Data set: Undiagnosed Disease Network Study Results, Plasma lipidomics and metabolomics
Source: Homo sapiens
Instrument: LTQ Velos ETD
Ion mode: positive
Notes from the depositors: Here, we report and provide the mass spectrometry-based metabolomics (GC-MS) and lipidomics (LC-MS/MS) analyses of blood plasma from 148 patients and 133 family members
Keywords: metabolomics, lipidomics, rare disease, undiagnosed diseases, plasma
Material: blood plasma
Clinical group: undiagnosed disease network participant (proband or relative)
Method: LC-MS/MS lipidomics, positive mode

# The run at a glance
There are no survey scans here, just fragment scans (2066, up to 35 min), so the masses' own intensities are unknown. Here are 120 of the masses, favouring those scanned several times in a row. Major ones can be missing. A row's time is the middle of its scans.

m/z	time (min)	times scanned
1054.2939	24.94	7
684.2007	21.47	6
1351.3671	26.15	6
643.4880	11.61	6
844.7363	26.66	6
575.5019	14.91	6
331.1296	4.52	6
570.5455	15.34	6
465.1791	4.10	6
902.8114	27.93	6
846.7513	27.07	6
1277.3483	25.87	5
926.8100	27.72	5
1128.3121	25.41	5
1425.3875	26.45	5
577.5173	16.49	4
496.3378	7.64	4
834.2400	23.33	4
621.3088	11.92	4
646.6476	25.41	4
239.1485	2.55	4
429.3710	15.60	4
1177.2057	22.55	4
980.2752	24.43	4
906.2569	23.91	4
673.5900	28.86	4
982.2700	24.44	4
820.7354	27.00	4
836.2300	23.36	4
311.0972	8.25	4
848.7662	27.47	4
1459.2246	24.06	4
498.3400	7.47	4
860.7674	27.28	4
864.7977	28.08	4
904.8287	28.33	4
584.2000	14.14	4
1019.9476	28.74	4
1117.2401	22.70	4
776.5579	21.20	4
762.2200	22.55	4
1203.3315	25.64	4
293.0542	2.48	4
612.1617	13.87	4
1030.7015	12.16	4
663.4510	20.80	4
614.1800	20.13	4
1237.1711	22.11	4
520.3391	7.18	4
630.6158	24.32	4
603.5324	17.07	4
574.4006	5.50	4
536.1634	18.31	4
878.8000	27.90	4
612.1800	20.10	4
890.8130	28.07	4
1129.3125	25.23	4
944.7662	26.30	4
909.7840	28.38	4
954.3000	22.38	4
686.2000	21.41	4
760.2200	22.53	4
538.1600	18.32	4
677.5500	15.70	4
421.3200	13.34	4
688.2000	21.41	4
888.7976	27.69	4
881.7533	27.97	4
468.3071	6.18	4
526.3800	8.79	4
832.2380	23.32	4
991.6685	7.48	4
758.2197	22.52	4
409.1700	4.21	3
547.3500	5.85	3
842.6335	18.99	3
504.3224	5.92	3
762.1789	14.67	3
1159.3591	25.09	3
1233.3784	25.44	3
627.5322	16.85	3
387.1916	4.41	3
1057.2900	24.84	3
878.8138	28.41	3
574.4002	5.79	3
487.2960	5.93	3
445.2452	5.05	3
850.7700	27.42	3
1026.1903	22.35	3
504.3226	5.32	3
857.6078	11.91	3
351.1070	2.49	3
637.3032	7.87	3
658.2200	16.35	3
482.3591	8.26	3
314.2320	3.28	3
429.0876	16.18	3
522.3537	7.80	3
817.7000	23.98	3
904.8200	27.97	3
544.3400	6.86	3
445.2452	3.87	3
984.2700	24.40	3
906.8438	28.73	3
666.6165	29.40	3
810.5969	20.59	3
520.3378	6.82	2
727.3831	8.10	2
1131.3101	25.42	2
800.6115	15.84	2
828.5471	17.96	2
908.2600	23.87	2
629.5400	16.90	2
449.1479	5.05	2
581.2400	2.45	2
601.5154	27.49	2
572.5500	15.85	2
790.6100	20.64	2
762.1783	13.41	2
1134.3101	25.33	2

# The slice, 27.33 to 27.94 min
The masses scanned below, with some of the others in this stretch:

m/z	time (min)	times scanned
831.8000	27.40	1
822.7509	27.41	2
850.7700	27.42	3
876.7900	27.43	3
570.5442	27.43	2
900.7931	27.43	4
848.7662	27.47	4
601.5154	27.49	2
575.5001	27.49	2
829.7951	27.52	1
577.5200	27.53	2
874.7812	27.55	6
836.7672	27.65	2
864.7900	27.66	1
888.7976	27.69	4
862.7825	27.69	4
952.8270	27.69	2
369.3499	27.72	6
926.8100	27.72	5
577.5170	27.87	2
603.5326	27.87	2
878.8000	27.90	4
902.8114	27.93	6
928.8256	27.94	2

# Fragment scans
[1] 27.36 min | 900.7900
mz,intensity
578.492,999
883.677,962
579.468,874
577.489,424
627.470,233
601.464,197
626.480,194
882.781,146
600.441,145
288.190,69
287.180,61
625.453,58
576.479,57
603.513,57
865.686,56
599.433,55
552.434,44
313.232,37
Best ion formula, uncertain: C57H104NO6+. What was isolated is the M+2 isotope of that ion.

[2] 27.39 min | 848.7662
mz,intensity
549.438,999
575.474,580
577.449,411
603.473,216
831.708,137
Best ion formula, uncertain: C53H102NO6+. A better scan would help confirm this. Much of the strong signal is not assigned to this ion.

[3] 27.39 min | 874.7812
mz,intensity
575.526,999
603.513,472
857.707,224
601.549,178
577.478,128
Best ion formula, uncertain: C55H104NO6+.

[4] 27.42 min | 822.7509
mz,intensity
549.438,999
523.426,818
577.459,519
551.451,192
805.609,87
Best ion formula, uncertain: C51H100NO6+. A better scan would help confirm this. Much of the strong signal is not assigned to this ion.

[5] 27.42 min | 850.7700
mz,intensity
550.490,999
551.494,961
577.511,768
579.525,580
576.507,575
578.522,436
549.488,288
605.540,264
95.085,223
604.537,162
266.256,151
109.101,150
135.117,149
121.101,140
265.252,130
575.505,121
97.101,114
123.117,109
Best ion formula, uncertain: C53H102NO6+. What was isolated is the M+2 isotope of that ion.

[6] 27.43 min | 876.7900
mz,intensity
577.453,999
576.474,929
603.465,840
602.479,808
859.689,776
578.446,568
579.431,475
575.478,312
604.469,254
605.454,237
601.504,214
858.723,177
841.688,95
Best ion formula, uncertain: C55H104NO6+. What was isolated is the M+2 isotope of that ion.

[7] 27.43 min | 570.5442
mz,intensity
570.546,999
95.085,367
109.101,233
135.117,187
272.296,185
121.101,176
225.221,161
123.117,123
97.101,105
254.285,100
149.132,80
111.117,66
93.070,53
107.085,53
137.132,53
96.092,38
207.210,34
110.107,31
Best ion formula, uncertain: C35H72NO4+. A better scan would help confirm this. (p = 0.66).
Assigned peaks: 570.546: C35H72NO4+ (precursor) | 225.221: C15H29O+ | 207.210: C15H27+ | 149.132: C11H17+ | 137.132: C10H17+ | 135.117: C10H15+ | 123.117: C9H15+ | 121.101: C9H13+ | 111.117: C8H15+ | 109.101: C8H13+ | 107.085: C8H11+ | 97.101: C7H13+ | 95.085: C7H11+ | 93.070: C7H9+

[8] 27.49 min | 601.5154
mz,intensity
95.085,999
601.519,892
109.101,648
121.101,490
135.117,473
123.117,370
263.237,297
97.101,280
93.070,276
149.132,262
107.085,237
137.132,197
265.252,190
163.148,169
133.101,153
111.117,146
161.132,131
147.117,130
Ion C39H69O4+, likely [M+H-H2O]+ of C39H70O5; structure open. (p = 0.85).
Assigned peaks: 601.519: C39H69O4+ (precursor) | 265.252: C18H33O+ | 263.237: C18H31O+ | 163.148: C12H19+ | 161.132: C12H17+ | 149.132: C11H17+ | 147.117: C11H15+ | 137.132: C10H17+ | 135.117: C10H15+ | 133.101: C10H13+ | 123.117: C9H15+ | 121.101: C9H13+ | 111.117: C8H15+ | 109.101: C8H13+ | 107.085: C8H11+ | 97.101: C7H13+ | 95.085: C7H11+ | 93.070: C7H9+

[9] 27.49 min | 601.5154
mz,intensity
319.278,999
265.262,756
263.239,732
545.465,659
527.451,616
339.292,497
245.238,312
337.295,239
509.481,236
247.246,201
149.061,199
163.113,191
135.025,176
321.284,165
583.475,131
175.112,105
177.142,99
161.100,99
Best ion formula, uncertain: C39H69O4+. A better scan would help confirm this. Much of the strong signal is not assigned to this ion.

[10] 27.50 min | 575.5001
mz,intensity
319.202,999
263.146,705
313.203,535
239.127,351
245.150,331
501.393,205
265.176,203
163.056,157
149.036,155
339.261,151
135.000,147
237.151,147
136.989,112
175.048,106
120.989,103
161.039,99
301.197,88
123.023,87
The ion is C37H67O4+. A better scan would help confirm this. Much of the strong signal is not assigned to this ion.

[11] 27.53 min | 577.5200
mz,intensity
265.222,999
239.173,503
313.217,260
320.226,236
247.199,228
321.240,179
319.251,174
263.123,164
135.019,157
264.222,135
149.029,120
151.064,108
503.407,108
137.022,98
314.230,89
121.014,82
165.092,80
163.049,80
The ion is C37H69O4+. A better scan would help confirm this. Much of the strong signal is not assigned to this ion.

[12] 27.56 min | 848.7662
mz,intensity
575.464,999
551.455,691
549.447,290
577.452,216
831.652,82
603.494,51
Best ion formula, uncertain: C53H102NO6+. Much of the strong signal is not assigned to this ion.

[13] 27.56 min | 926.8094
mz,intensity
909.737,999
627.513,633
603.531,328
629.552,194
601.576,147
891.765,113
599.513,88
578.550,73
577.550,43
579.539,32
Best ion formula, uncertain: C59H106NO6+. What was isolated is the M+2 isotope of that ion.

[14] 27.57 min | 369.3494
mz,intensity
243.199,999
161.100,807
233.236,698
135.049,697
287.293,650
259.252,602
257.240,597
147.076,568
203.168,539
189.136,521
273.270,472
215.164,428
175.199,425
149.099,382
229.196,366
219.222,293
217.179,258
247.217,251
Best ion formula, uncertain: C27H45+. A better scan would help confirm this. Much of the strong signal is not assigned to this ion.

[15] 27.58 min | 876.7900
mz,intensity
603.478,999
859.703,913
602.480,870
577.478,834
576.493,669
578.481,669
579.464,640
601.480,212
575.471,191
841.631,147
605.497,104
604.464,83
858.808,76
Best ion formula, uncertain: C55H104NO6+. What was isolated is the M+2 isotope of that ion.

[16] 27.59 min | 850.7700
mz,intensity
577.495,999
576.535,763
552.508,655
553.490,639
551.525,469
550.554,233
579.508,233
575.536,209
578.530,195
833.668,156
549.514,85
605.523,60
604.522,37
Best ion formula, uncertain: C53H102NO6+. What was isolated is the M+2 isotope of that ion.

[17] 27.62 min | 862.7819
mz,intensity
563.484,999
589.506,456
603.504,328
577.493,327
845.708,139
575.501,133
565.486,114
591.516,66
Best ion formula, uncertain: C54H104NO6+. Much of the strong signal is not assigned to this ion.

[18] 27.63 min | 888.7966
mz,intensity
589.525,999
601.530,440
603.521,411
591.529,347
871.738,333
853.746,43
Best ion formula, uncertain: C56H106NO6+. A better scan would help confirm this. (p = 0.75).
Assigned peaks: 603.521: C38H69NO4+•

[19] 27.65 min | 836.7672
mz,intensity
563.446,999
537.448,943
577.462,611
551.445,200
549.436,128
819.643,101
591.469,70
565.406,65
The ion is C52H102NO6+. A better scan would help confirm this. Much of the strong signal is not assigned to this ion.

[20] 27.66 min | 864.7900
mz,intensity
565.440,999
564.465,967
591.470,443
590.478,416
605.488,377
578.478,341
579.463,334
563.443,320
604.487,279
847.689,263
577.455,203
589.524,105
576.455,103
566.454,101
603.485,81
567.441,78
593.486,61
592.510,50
Best ion formula, uncertain: C54H104NO6+. What was isolated is the M+2 isotope of that ion.

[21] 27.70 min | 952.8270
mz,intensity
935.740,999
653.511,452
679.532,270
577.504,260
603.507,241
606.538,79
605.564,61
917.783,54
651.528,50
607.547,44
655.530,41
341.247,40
Best ion formula, uncertain: C61H110NO6+. A better scan would help confirm this. Much of the strong signal is not assigned to this ion.

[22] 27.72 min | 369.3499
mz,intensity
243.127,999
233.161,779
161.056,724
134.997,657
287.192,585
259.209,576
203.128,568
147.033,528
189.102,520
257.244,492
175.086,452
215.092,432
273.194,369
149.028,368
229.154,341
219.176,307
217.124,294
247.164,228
The ion is C27H45+. A better scan would help confirm this. Much of the strong signal is not assigned to this ion.

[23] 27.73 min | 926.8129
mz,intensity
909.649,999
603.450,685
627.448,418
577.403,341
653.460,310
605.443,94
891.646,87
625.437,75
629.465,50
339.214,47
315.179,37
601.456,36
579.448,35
Best ion formula, uncertain: C59H108NO6+. Much of the strong signal is not assigned to this ion.

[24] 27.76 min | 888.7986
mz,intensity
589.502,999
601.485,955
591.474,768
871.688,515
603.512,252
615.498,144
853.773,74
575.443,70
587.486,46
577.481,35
Best ion formula, uncertain: C56H106NO6+. Much of the strong signal is not assigned to this ion.

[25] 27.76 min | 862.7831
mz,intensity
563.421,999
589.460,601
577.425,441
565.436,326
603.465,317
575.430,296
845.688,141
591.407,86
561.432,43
Best ion formula, uncertain: C54H104NO6+. A better scan would help confirm this. Much of the strong signal is not assigned to this ion.

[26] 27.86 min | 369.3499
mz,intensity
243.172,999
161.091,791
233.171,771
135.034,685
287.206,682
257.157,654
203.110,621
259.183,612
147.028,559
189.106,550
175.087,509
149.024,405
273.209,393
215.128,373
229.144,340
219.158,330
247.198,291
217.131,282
The ion is C27H45+. A better scan would help confirm this. Much of the strong signal is not assigned to this ion.

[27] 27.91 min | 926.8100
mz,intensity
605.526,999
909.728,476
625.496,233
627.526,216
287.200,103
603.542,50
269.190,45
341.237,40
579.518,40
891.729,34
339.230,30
Best ion formula, uncertain: C59H108NO6+. Much of the strong signal is not assigned to this ion.

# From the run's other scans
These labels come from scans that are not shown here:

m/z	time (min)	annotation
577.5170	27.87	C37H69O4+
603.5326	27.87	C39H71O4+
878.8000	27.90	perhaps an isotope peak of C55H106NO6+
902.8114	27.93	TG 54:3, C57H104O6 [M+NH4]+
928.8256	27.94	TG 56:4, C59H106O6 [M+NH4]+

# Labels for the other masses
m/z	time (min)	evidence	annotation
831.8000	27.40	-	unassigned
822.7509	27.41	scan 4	tentatively C51H100NO6+ (the spectrum may be mixed)
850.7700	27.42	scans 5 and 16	perhaps an isotope peak of C53H102NO6+
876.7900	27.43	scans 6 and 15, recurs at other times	perhaps an isotope peak of C55H104NO6+ (perhaps background, or a peak's tail)
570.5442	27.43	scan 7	tentatively C35H72NO4+
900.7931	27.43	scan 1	perhaps an isotope peak of C57H104NO6+
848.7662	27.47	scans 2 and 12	tentatively C53H102NO6+ (the spectrum may be mixed)
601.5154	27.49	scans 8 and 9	probably C39H70O5 [M+H-H2O]+
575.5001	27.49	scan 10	probably C37H67O4+ (the spectrum may be mixed)
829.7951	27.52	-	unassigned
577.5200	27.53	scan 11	probably C37H69O4+ (the spectrum may be mixed)
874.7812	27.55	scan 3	tentatively C55H104NO6+
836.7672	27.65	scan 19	probably C52H102NO6+ (the spectrum may be mixed)
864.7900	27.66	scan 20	perhaps an isotope peak of C54H104NO6+
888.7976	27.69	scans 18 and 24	tentatively C56H106NO6+
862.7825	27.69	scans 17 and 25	tentatively C54H104NO6+ (the spectrum may be mixed)
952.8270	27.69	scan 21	tentatively C61H110NO6+ (the spectrum may be mixed)
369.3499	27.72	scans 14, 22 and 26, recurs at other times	tentatively C27H45+ (the spectrum may be mixed) (perhaps background, or a peak's tail)
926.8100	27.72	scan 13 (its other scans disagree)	perhaps an isotope peak of C59H106NO6+